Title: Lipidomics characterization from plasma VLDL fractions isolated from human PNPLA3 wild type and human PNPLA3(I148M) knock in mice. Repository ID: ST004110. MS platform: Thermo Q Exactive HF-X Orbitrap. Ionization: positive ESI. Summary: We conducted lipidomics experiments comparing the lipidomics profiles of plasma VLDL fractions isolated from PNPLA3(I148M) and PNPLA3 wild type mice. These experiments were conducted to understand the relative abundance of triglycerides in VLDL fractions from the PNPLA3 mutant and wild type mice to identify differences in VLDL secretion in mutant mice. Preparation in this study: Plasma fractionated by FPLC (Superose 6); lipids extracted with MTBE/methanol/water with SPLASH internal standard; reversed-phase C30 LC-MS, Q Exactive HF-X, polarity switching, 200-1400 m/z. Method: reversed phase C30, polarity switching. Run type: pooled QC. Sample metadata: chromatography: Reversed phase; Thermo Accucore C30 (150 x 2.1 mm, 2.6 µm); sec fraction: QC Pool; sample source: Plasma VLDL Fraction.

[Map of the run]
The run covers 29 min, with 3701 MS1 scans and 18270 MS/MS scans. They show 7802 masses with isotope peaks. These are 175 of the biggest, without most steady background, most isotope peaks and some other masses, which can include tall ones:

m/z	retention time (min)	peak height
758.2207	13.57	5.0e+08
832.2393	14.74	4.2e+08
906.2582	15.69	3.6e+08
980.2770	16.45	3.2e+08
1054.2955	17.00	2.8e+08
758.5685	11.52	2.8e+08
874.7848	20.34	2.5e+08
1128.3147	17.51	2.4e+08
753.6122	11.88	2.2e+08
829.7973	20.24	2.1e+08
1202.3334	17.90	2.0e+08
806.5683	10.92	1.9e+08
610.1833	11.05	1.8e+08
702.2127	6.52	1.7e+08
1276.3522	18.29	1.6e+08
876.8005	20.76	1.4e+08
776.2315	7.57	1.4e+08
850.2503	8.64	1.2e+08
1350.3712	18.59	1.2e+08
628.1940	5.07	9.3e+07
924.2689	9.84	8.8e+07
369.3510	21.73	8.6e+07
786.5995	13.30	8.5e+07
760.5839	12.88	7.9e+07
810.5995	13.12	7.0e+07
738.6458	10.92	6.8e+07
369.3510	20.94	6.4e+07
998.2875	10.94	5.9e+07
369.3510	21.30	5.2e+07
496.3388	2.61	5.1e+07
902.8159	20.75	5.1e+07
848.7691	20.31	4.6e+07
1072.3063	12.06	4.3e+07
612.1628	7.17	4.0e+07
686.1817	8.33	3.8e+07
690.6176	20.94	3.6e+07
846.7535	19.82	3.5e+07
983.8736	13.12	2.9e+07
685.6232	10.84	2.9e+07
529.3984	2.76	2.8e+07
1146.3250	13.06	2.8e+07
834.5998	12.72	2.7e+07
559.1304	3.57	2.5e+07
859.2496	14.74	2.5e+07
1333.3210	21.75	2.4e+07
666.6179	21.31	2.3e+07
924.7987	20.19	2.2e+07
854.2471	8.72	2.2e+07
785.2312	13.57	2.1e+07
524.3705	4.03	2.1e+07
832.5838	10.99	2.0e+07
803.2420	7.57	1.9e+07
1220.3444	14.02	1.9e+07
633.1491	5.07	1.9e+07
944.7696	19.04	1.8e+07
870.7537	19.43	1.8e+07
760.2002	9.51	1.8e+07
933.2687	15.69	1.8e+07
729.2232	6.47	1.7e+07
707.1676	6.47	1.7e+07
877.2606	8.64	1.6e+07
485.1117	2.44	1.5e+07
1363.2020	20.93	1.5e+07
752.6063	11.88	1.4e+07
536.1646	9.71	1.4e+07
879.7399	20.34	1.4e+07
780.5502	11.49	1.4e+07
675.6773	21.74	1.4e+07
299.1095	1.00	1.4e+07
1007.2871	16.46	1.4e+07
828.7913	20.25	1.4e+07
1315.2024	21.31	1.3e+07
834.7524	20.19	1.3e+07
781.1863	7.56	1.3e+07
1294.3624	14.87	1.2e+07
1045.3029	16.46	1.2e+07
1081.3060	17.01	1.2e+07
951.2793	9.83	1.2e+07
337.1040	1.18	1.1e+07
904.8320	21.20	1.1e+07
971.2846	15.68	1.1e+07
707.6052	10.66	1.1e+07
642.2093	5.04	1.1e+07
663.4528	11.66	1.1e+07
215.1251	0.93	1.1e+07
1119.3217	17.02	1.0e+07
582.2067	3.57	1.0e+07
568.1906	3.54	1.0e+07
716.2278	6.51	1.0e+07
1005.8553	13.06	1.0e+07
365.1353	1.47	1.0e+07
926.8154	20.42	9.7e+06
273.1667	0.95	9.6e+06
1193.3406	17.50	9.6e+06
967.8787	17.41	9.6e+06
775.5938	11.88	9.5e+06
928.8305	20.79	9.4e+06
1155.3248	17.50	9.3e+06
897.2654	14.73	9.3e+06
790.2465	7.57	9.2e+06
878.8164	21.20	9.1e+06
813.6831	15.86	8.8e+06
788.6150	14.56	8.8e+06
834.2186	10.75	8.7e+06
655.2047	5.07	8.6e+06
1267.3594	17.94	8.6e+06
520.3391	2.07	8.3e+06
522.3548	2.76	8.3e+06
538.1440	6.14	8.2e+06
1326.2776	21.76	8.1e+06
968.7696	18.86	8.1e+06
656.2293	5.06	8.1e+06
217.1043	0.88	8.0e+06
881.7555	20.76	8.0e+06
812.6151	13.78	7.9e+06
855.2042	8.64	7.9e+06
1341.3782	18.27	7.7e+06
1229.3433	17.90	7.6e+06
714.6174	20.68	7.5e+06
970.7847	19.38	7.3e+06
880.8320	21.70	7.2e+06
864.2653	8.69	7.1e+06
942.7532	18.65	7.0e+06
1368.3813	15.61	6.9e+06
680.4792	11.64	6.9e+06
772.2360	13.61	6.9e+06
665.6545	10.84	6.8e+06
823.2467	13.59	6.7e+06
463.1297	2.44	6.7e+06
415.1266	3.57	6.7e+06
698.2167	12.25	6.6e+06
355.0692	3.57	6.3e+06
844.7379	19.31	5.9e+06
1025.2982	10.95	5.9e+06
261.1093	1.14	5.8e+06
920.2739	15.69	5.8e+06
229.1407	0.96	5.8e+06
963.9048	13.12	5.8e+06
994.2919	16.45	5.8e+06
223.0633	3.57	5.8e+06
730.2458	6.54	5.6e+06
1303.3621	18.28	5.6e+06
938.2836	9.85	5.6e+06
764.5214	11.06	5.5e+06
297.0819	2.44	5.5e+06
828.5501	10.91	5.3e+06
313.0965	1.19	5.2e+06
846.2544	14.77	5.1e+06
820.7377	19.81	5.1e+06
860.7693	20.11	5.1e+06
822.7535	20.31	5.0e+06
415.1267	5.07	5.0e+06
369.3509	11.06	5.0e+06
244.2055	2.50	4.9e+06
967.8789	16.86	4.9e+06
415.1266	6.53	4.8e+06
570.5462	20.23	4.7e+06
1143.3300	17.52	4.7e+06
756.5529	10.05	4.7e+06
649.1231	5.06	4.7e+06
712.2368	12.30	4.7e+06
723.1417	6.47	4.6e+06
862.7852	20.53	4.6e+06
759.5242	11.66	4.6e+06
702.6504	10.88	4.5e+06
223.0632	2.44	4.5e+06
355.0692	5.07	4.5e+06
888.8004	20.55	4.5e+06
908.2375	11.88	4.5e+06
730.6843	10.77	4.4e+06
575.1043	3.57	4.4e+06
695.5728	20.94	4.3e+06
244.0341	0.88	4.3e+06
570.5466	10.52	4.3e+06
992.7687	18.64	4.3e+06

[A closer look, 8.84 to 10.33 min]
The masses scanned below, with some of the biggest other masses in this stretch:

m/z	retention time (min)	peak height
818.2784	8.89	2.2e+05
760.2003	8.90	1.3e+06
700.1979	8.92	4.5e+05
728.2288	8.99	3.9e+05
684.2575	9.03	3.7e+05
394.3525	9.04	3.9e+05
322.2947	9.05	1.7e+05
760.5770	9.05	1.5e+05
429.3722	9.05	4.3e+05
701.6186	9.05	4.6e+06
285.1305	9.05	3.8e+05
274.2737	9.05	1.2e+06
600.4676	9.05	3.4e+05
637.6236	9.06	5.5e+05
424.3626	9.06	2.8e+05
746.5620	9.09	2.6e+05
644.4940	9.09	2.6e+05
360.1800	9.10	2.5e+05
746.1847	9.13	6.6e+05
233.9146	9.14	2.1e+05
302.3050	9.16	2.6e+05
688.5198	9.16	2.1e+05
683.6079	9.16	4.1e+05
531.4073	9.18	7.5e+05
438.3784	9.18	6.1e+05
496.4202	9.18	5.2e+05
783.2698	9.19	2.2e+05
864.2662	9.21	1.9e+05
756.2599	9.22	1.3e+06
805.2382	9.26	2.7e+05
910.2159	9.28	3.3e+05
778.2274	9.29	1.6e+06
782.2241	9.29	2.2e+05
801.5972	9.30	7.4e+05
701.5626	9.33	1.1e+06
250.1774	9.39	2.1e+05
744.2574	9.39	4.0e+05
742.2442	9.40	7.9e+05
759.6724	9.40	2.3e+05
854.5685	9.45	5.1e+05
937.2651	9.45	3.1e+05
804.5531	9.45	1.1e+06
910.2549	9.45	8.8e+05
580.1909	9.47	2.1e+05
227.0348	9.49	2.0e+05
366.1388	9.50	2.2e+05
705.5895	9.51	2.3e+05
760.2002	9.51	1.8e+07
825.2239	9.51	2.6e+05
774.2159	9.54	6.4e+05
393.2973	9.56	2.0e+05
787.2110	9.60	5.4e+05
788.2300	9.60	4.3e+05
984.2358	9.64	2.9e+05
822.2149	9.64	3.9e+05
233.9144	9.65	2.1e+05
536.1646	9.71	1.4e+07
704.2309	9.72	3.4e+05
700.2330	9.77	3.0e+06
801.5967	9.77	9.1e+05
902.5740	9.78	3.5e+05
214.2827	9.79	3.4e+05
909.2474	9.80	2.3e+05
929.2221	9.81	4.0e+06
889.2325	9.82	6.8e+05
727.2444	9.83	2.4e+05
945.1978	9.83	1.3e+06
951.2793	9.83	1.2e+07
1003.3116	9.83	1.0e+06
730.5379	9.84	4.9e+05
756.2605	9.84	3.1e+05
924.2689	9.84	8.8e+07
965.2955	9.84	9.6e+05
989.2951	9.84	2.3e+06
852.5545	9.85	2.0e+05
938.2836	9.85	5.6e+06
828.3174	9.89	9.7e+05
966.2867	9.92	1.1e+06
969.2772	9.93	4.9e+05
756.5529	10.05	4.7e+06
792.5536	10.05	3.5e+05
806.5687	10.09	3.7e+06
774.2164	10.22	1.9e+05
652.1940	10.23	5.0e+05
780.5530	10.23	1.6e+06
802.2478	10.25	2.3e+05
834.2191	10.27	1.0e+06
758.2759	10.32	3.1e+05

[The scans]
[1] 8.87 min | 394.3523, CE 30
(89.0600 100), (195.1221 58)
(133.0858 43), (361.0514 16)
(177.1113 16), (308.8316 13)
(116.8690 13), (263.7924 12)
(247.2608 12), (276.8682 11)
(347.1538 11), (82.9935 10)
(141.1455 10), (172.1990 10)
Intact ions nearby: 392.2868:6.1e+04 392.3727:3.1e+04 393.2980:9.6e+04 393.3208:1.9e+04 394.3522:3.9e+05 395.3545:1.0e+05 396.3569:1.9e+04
Best ion formula, uncertain: C21H48NO5+. The call may need more than this one scan.
Annotated peaks: 195.1221: C8H19O5+
Structure candidates for C21H44O5 [M+NH4]+, most likely first: 2-[2-[2-(2-tridecoxyethoxy)ethoxy]ethoxy]ethanol, CCCCCCCCCCCCCOCCOCCOCCOCCO: 0.11; something else: 0.89

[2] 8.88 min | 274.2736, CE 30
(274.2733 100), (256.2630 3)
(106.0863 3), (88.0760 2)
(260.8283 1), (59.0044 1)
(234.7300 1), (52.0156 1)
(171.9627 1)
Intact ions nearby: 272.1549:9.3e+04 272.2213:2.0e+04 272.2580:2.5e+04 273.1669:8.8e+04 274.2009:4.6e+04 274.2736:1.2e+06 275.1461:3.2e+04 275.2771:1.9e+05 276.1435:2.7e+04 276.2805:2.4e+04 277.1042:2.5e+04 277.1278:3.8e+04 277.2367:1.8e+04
Tentatively Lauryldiethanolamine, CCCCCCCCCCCCN(CCO)CCO or a related isomer (C16H35NO2, [M+H]+).
Annotated peaks: 88.0760: C4H10NO+; 106.0863: C4H12NO2+; 256.2630: C16H34NO+; 274.2733: C16H36NO2+ precursor

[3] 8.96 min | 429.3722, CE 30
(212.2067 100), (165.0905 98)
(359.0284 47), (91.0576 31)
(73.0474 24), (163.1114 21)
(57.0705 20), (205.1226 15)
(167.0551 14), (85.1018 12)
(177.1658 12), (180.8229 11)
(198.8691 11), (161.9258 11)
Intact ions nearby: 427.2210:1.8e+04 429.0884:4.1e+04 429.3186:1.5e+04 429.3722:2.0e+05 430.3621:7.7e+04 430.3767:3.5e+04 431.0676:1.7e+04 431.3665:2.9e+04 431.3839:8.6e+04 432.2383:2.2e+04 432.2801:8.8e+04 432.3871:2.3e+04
Best ion formula, uncertain: C29H49O2+. The call may need more than this one scan. Some main peaks are unassigned, so the spectrum may be mixed.

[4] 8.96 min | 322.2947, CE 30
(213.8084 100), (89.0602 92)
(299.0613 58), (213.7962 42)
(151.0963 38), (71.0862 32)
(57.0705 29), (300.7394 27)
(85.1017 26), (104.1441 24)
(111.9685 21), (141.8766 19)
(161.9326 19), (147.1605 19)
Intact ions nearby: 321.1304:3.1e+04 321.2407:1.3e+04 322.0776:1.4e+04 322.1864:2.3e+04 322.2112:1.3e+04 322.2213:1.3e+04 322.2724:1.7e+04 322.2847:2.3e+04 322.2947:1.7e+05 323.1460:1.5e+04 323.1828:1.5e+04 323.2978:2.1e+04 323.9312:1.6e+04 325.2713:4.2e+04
Ion C17H40NO4+, likely [M+NH4]+ of C17H36O4; structure open. Some main peaks are unassigned, so the spectrum may be mixed.

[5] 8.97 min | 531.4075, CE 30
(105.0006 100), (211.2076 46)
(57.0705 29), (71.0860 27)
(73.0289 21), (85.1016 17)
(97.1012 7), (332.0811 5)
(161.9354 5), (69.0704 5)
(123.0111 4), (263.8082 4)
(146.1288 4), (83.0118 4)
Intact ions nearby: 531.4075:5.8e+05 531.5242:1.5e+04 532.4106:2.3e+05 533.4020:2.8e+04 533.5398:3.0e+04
Likely CCCCCCCCCCCCOC(=O)CCSCCC(=O)OCCCCCCC(O)CCCCC or a close isomer (C30H58O5S, [M+H]+). Likely class: Carboxylic acids and derivatives.
Annotated peaks: 57.0705: C4H9+; 69.0704: C5H9+; 71.0860: C5H11+; 73.0289: C3H5O2+; 85.1016: C6H13+; 97.1012: C7H13+; 105.0006: C3H5O2S+; 123.0111: C3H7O3S+

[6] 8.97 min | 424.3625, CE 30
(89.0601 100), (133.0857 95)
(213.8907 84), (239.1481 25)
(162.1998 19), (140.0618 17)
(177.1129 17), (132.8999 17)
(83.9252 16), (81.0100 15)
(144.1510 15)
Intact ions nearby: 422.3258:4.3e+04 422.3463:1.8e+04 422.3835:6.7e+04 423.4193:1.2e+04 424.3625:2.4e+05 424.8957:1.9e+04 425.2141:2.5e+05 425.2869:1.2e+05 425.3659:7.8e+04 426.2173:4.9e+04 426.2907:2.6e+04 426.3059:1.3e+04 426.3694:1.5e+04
Likely Laureth-5, CCCCCCCCCCCCOCCOCCOCCOCCOCCO or a close isomer (C22H46O6, [M+NH4]+).

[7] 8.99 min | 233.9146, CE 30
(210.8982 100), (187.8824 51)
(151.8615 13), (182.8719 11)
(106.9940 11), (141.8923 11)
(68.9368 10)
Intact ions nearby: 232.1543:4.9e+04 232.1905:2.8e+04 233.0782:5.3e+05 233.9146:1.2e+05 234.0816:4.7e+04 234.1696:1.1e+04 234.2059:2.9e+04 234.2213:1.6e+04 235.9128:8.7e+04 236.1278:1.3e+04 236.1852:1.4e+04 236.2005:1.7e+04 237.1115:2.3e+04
Reads as inorganic or metal-containing ion.

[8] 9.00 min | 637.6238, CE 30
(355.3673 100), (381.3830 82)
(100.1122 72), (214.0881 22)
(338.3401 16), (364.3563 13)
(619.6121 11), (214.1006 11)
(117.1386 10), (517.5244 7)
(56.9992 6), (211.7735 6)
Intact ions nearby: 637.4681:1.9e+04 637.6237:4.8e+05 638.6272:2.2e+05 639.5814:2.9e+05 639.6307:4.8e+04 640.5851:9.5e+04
Ion C40H81N2O3+, likely [M+H]+ of C40H80N2O3; structure open.

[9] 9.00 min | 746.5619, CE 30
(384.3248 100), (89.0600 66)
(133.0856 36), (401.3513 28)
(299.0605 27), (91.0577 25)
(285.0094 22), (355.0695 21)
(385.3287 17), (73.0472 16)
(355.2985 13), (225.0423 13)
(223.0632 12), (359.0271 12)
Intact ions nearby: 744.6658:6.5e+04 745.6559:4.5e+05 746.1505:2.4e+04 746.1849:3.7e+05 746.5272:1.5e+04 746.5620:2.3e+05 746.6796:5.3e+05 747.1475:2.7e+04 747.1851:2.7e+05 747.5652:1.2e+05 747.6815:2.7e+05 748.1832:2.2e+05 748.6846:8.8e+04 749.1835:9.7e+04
Best ion formula, uncertain: C37H80NO13+. The call may need more than this one scan. The spectrum may be mixed.
Annotated peaks: 89.0600: C4H9O2+; 133.0856: C6H13O3+; 299.0605: C9H15O11+

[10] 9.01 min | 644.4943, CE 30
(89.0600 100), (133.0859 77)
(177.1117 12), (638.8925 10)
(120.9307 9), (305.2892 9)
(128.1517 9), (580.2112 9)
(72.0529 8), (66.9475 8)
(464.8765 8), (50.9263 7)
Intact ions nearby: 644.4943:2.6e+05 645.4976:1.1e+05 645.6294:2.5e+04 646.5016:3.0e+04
Best ion formula, uncertain: C32H70NO11+. The call may need more than this one scan.
Annotated peaks: 89.0600: C4H9O2+; 133.0859: C6H13O3+; 177.1117: C8H17O4+
Structure candidates for C32H66O11 [M+NH4]+, most likely first: CCCCCCCCCCCCOCCOCCOCCOCCOCCOCCOCCOCCOCCOCCO: 0.36; something else: 0.64

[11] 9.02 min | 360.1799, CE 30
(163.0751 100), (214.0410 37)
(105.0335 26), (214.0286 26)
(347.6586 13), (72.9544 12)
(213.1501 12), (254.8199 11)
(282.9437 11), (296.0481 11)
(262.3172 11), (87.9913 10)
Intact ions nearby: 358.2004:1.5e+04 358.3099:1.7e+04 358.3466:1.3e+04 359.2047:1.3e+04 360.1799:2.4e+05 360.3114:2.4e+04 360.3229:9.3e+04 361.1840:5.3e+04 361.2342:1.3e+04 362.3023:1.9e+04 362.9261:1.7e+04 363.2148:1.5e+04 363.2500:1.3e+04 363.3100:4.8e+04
Best ion formula, uncertain: C20H26NO5+.

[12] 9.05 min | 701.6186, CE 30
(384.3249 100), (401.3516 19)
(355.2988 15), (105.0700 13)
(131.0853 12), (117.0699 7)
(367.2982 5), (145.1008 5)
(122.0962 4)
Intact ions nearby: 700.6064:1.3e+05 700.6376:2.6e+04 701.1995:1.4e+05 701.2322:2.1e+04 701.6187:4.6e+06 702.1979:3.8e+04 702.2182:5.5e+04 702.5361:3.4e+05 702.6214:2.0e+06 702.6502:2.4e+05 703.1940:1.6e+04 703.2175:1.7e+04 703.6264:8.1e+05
Best ion formula, uncertain: C44H81N2O4+. Likely class: Fatty Acyls.
Annotated peaks: 105.0700: C8H9+; 117.0699: C9H9+; 122.0962: C8H12N+; 131.0853: C10H11+; 145.1008: C11H13+; 355.2988: C25H39O+
Structure candidates for C44H80N2O4 [M+H]+, most likely first: CCCCCCC(O)CCCCCCCCCCC(=O)NCc1cccc(CNC(=O)CCCCCCCCCCC(O)CCCCCC)c1: 0.33; something else: 0.67

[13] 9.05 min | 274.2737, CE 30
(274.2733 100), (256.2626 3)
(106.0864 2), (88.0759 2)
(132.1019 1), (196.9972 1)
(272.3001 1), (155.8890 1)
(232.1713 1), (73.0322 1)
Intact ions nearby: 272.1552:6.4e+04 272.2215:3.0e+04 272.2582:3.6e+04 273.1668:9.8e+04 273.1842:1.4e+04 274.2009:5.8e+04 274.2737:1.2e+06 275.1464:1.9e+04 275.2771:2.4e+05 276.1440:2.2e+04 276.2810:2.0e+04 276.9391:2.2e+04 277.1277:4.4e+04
Ion formula C16H36NO2+; adduct and structure open.

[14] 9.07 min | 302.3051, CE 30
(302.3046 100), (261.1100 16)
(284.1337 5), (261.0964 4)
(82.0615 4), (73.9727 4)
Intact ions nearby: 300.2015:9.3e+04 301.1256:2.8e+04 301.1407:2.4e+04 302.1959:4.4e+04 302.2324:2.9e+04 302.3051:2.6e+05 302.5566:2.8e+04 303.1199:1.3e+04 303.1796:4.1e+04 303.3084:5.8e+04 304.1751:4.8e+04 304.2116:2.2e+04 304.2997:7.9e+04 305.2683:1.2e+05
Best ion formula, uncertain: C18H40NO2+.

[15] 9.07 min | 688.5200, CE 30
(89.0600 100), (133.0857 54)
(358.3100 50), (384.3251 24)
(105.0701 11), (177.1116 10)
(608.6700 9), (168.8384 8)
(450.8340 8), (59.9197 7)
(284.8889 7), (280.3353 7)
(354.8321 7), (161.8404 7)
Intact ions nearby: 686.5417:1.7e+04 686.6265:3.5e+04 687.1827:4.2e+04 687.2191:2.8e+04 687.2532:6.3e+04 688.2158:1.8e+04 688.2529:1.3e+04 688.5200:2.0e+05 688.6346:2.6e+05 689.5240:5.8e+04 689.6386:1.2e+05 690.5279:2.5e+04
Ion formula C34H74NO12+; adduct and structure open.
Annotated peaks: 89.0600: C4H9O2+; 105.0701: C8H9+; 133.0857: C6H13O3+; 177.1116: C8H17O4+; 358.3100: C24H40NO+

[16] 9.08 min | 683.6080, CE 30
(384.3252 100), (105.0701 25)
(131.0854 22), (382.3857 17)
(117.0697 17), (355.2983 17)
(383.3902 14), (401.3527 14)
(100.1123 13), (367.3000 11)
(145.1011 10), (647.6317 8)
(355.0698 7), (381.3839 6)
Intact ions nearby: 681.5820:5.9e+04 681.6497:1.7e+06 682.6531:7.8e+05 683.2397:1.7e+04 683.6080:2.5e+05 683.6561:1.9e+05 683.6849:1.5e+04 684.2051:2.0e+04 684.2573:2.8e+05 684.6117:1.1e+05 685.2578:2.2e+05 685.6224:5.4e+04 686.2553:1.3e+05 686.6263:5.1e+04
By mass alone: 145.1011 C11H13+, 131.0854 C10H11+, 117.0697 C9H9+, 105.0701 C8H9+, 100.1123 C6H14N+.

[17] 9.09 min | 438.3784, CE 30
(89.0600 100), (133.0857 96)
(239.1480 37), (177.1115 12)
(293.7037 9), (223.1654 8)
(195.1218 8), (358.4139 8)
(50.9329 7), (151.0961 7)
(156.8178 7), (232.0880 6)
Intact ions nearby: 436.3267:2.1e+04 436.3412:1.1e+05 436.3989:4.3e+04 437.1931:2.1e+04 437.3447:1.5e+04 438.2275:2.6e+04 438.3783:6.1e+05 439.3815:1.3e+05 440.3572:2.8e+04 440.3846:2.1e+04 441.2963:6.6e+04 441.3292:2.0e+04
Ion C23H52NO6+, likely [M+NH4]+ of C23H48O6; structure open. Likely class: Organooxygen compounds.
Annotated peaks: 151.0961: C6H15O4+
Structure candidates for C23H48O6 [M+NH4]+, most likely first: 2-[2-[2-[2-(2-tridecoxyethoxy)ethoxy]ethoxy]ethoxy]ethanol, CCCCCCCCCCCCCOCCOCCOCCOCCOCCO: 0.13; CCCCCCCCCCCC(C)OCCOCCOCCOCCOCCO (in silico): 0.08; CCCCCCCC(CCCCC)OCCOCCOCCOCCOCCO: 0.03; something else: 0.76

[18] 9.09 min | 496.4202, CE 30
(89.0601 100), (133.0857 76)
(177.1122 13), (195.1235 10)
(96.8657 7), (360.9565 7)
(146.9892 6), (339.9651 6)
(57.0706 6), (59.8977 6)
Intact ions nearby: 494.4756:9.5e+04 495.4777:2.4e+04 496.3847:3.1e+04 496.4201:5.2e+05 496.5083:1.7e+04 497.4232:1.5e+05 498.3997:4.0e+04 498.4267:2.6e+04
Tentatively 3,6,9,12,15,18-Hexaoxadotriacontan-1-ol, CCCCCCCCCCCCCCOCCOCCOCCOCCOCCOCCO or a related isomer (C26H54O7, [M+NH4]+). Likely class: Organooxygen compounds.
Annotated peaks: 57.0706: C4H9+; 195.1235: C8H19O5+
Structure candidates for C26H54O7 [M+NH4]+, most likely first: 3,6,9,12,15,18-Hexaoxadotriacontan-1-ol, CCCCCCCCCCCCCCOCCOCCOCCOCCOCCOCCO: 0.28; something else: 0.72

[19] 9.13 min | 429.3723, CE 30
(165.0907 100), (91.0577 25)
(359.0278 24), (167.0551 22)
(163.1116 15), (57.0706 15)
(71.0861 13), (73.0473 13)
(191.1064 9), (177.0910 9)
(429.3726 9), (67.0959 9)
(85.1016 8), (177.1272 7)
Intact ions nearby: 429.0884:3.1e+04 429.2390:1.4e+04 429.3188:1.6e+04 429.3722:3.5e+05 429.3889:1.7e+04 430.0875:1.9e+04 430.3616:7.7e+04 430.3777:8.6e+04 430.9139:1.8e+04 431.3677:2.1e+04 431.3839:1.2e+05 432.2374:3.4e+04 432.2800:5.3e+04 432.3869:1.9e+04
Best ion formula, uncertain: C29H49O2+.
Annotated peaks: 57.0706: C4H9+; 71.0861: C5H11+; 85.1016: C6H13+; 163.1116: C11H15O+; 165.0907: C10H13O2+; 177.0910: C11H13O2+; 177.1272: C12H17O+; 191.1064: C12H15O2+; 429.3726: C29H49O2+ precursor
Structure candidates, most likely first: Cc1c(C)c2c(c(C)c1O)C=CC(C)(CCCC(C)CCCC(C)CCCC(C)C)O2 as [M+H]+: 0.14; Cc1c(C)c2c(c(C)c1O)CCC(C)(CCCC(C)CCCC(C)CCCC(C)(C)O)O2 as [M+H-H2O]+: 0.09; something else: 0.77

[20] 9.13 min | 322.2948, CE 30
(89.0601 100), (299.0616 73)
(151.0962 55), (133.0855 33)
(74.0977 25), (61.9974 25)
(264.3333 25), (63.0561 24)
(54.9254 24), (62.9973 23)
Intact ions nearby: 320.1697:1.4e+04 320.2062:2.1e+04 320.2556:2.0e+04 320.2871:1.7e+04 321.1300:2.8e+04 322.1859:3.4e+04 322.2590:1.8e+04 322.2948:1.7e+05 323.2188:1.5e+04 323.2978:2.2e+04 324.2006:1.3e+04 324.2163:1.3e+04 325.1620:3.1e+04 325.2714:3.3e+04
Best ion formula, uncertain: C17H40NO4+. This scan alone may not settle the call.

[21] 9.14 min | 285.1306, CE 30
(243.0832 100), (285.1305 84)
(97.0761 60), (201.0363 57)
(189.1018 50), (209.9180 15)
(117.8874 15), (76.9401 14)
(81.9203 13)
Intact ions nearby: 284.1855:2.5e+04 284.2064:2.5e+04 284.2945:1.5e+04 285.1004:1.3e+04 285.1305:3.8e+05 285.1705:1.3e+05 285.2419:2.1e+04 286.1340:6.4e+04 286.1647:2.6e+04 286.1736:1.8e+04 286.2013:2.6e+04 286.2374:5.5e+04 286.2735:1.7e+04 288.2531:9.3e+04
Losses from the precursor: C3H6 to 243.0832. By mass alone: 97.0761 C5H9N2+.

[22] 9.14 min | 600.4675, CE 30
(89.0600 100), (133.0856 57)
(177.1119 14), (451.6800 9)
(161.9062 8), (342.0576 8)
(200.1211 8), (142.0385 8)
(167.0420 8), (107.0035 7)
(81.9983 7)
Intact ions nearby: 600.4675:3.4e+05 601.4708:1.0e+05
Likely Polidocanol, CCCCCCCCCCCCOCCOCCOCCOCCOCCOCCOCCOCCOCCO or a close isomer (C30H62O10, [M+NH4]+). Likely class: Organooxygen compounds.
Annotated peaks: 89.0600: C4H9O2+; 133.0856: C6H13O3+; 177.1119: C8H17O4+

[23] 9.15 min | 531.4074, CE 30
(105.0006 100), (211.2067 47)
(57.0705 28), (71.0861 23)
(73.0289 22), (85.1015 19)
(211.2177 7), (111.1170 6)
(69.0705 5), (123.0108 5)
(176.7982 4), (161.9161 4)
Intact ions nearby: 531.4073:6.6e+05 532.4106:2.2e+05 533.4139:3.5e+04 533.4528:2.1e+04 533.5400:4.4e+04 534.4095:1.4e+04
Likely CCCCCCCCCCCCOC(=O)CCSCCC(=O)OCCCCCCC(O)CCCCC or a close isomer (C30H58O5S, [M+H]+).
Annotated peaks: 57.0705: C4H9+; 69.0705: C5H9+; 71.0861: C5H11+; 73.0289: C3H5O2+; 85.1015: C6H13+; 105.0006: C3H5O2S+; 111.1170: C8H15+; 123.0108: C3H7O3S+; 211.2067: C14H27O+

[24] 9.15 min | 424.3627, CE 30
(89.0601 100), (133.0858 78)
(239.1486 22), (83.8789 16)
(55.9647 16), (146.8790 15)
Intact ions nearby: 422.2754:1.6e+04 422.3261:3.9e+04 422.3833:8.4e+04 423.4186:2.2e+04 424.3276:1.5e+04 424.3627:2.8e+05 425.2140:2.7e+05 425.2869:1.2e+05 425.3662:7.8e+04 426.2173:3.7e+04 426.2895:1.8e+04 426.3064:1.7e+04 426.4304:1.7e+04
Likely Laureth-5, CCCCCCCCCCCCOCCOCCOCCOCCOCCO or a close isomer (C22H46O6, [M+NH4]+).
Annotated peaks: 239.1486: C10H23O6+
Structure candidates for C22H46O6 [M+NH4]+, most likely first: Laureth-5, CCCCCCCCCCCCOCCOCCOCCOCCOCCO: 0.34; CCCCCCCCCCC(C)OCCOCCOCCOCCOCCO: 0.06; something else: 0.60

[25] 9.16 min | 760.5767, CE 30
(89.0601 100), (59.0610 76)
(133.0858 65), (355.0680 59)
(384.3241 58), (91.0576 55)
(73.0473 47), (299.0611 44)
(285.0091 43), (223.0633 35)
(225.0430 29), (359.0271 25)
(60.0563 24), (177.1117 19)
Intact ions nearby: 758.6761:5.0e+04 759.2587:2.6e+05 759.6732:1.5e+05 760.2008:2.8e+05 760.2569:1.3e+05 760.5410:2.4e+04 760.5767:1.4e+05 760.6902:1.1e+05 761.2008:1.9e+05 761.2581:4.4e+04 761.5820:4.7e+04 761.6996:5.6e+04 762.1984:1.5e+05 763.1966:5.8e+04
By mass alone: 133.0858 C6H13O3+, 89.0601 C4H9O2+. Possible markers: 133.0858 (polyethylene glycol unit), 89.0601 (polyethylene glycol unit). The spectrum may be mixed.

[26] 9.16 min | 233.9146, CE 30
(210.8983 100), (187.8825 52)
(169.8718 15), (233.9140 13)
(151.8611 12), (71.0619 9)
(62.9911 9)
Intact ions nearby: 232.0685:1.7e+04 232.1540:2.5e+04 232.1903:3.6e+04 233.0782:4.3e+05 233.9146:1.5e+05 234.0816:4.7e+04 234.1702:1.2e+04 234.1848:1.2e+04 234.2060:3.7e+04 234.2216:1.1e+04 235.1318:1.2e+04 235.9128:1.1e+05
Reads as inorganic or metal-containing ion.

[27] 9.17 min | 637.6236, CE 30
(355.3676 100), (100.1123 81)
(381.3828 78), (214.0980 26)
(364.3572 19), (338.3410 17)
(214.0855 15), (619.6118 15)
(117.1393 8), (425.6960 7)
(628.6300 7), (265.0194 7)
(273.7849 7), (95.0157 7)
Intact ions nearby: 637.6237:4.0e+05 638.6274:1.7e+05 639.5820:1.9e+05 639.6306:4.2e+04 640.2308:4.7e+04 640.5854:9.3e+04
Ion C40H81N2O3+, likely [M+H]+ of C40H80N2O3; structure open.
Annotated peaks: 100.1123: C6H14N+; 117.1393: C6H17N2+; 355.3676: C22H47N2O+; 364.3572: C24H46NO+

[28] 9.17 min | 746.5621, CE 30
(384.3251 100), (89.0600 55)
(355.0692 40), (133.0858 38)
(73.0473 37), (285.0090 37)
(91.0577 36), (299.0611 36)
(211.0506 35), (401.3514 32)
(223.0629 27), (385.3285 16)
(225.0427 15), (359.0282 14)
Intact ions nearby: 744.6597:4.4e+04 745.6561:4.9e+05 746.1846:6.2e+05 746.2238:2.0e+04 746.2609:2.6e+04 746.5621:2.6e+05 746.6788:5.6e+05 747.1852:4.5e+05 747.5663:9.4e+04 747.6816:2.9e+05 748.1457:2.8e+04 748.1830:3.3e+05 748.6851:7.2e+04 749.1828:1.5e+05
Best ion formula, uncertain: C37H80NO13+. The call may need more than this one scan. The spectrum may be mixed.

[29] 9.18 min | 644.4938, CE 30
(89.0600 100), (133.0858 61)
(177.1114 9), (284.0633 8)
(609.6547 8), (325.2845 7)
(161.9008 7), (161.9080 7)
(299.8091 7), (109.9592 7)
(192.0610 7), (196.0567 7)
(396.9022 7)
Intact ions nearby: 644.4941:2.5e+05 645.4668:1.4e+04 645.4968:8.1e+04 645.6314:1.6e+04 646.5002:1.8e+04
Ion C32H70NO11+, likely [M+NH4]+ of C32H66O11; structure open. This scan alone may not settle the call.
Annotated peaks: 89.0600: C4H9O2+; 133.0858: C6H13O3+; 177.1114: C8H17O4+
Structure candidates for C32H66O11 [M+NH4]+, most likely first: CCCCCCCCCCCCOCCOCCOCCOCCOCCOCCOCCOCCOCCOCCO: 0.30; CC(C)CC(C)CC(CC(C)C)OCCOCCOCCOCCOCCOCCOCCOCCOCCOCCO: 0.05; CCCCCCCCCCC(C)OCCOCCOCCOCCOCCOCCOCCOCCOCCOCCO (in silico): 0.03; something else: 0.62

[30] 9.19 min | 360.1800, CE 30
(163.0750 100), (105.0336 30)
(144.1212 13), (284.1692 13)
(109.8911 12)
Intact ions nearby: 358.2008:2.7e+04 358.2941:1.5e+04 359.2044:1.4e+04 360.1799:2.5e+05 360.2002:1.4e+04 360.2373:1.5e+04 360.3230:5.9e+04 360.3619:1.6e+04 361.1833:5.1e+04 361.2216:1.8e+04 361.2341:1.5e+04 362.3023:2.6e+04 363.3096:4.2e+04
Ion formula C20H26NO5+; adduct and structure open.
Annotated peaks: 105.0336: C7H5O+; 163.0750: C10H11O2+
Structure candidates for C20H22O5 [M+NH4]+, most likely first: Di(propylene glycol) dibenzoate, CC(COCC(C)OC(=O)c1ccccc1)OC(=O)c1ccccc1: 0.37; 2-(2-benzoyloxypropoxy)propyl benzoate, CC(COC(=O)c1ccccc1)OCC(C)OC(=O)c1ccccc1: 0.05; 3-(2-benzoyloxypropoxy)propyl benzoate, CC(COCCCOC(=O)c1ccccc1)OC(=O)c1ccccc1: 0.03; something else: 0.55

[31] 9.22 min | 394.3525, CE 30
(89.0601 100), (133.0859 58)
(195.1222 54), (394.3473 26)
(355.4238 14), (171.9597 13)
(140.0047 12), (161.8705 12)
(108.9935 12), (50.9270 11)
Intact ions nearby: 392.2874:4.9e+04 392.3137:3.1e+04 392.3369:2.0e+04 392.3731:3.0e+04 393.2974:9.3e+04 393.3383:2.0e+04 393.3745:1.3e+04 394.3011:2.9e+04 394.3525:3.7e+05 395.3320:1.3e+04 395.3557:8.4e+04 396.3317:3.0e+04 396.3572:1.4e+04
Ion C21H48NO5+, likely [M+NH4]+ of C21H44O5; structure open.
Annotated peaks: 195.1222: C8H19O5+
Structure candidates for C21H44O5 [M+NH4]+, most likely first: 2-[2-[2-(2-tridecoxyethoxy)ethoxy]ethoxy]ethanol, CCCCCCCCCCCCCOCCOCCOCCOCCO: 0.09; 2-[2-[2-(2-tridecan-7-yloxyethoxy)ethoxy]ethoxy]ethanol, CCCCCCC(CCCCCC)OCCOCCOCCOCCO: 0.06; CCCCCCCCCCCC(C)OCCOCCOCCOCCO (in silico): 0.04; something else: 0.81

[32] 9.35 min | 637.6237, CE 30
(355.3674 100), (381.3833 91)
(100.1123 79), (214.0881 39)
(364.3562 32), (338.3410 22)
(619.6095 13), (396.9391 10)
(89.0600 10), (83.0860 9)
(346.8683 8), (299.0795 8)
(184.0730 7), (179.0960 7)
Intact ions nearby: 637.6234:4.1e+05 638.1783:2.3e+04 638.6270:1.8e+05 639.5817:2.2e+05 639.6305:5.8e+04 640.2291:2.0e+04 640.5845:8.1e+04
Ion C40H81N2O3+, likely [M+H]+ of C40H80N2O3; structure open.

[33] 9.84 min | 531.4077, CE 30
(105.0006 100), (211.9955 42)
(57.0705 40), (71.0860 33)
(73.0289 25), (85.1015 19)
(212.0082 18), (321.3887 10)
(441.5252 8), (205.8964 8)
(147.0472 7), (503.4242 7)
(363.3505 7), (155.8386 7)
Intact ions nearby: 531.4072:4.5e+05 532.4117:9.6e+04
Likely CCCCCCCCCCCCOC(=O)CCSCCC(=O)OCCCCCCC(O)CCCCC or a close isomer (C30H58O5S, [M+H]+). Likely class: Carboxylic acids and derivatives. This scan alone may not settle the call.
Annotated peaks: 57.0705: C4H9+; 71.0860: C5H11+; 73.0289: C3H5O2+; 85.1015: C6H13+; 105.0006: C3H5O2S+; 147.0472: C6H11O2S+

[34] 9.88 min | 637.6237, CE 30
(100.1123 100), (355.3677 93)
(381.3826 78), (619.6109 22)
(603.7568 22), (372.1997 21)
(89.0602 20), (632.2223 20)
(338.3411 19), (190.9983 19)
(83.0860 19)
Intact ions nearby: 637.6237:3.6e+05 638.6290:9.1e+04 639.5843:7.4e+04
Ion C40H81N2O3+, likely [M+H]+ of C40H80N2O3; structure open.
Annotated peaks: 83.0860: C6H11+; 100.1123: C6H14N+; 338.3411: C22H44NO+; 355.3677: C22H47N2O+

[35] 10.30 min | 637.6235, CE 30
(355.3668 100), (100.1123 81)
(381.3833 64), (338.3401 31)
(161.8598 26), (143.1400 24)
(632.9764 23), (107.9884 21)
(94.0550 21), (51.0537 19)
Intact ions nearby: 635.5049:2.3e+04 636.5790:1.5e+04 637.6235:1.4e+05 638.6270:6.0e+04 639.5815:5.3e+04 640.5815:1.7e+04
Best ion formula, uncertain: C40H81N2O3+.

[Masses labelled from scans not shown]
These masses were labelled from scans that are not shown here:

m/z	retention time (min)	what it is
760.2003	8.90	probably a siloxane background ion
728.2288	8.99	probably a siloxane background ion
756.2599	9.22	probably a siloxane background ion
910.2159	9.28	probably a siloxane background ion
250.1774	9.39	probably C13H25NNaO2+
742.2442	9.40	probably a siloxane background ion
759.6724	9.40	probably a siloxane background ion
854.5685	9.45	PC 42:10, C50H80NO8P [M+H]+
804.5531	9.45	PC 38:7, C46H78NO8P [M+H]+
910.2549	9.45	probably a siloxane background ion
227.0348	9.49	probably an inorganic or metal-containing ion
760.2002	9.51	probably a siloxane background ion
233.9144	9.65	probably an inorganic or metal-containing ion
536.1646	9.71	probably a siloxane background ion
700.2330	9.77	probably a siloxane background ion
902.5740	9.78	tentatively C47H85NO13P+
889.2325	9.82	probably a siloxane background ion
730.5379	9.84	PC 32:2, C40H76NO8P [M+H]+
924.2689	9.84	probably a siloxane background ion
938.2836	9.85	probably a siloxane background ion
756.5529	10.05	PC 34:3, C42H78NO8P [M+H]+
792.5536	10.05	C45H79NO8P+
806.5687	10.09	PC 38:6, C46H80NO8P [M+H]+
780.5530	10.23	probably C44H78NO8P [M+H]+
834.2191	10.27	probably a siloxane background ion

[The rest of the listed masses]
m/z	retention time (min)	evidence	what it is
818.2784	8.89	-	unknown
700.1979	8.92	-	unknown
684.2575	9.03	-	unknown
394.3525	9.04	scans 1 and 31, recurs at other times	probably C21H44O5 [M+NH4]+ (perhaps background, or a peak's tail)
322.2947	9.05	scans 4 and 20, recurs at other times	probably C17H36O4 [M+NH4]+ (the spectrum may be mixed) (perhaps background, or a peak's tail)
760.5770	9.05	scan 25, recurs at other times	unknown (perhaps background, or a peak's tail)
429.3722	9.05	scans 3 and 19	tentatively C29H49O2+ (the spectrum may be mixed)
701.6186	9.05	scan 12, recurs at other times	tentatively C44H81N2O4+ (perhaps background, or a peak's tail)
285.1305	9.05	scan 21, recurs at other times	unknown (perhaps background, or a peak's tail)
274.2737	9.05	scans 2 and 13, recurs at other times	tentatively Lauryldiethanolamine or an isomer, C16H35NO2 [M+H]+, usually a lab contaminant (perhaps background, or a peak's tail)
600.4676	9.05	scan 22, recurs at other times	likely Polidocanol or an isomer, C30H62O10 [M+NH4]+, usually a lab contaminant (perhaps background, or a peak's tail)
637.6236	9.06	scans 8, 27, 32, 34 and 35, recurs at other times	probably C40H80N2O3 [M+H]+ (perhaps background, or a peak's tail)
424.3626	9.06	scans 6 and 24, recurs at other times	likely Laureth-5 or an isomer, C22H46O6 [M+NH4]+, usually a lab contaminant (perhaps background, or a peak's tail)
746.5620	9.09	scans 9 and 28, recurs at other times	tentatively C37H80NO13+ (the spectrum may be mixed) (perhaps background, or a peak's tail)
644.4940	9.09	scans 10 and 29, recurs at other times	probably C32H66O11 [M+NH4]+ (perhaps background, or a peak's tail)
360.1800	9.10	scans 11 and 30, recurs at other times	tentatively C20H26NO5+ (perhaps background, or a peak's tail)
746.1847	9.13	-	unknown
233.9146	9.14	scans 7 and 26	probably an inorganic or metal-containing ion
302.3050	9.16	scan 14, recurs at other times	tentatively C18H40NO2+ (perhaps background, or a peak's tail)
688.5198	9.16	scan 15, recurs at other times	C34H74NO12+ (perhaps background, or a peak's tail)
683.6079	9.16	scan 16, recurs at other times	unknown (perhaps background, or a peak's tail)
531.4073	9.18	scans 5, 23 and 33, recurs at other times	likely CCCCCCCCCCCCOC(=O)CCSCCC(=O)OCCCCCCC(O)CCCCC or an isomer, C30H58O5S [M+H]+, usually a lab contaminant (perhaps background, or a peak's tail)
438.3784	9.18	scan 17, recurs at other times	probably C23H48O6 [M+NH4]+ (perhaps background, or a peak's tail)
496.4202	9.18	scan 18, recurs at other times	tentatively 3,6,9,12,15,18-Hexaoxadotriacontan-1-ol or an isomer, C26H54O7 [M+NH4]+, usually a lab contaminant (perhaps background, or a peak's tail)
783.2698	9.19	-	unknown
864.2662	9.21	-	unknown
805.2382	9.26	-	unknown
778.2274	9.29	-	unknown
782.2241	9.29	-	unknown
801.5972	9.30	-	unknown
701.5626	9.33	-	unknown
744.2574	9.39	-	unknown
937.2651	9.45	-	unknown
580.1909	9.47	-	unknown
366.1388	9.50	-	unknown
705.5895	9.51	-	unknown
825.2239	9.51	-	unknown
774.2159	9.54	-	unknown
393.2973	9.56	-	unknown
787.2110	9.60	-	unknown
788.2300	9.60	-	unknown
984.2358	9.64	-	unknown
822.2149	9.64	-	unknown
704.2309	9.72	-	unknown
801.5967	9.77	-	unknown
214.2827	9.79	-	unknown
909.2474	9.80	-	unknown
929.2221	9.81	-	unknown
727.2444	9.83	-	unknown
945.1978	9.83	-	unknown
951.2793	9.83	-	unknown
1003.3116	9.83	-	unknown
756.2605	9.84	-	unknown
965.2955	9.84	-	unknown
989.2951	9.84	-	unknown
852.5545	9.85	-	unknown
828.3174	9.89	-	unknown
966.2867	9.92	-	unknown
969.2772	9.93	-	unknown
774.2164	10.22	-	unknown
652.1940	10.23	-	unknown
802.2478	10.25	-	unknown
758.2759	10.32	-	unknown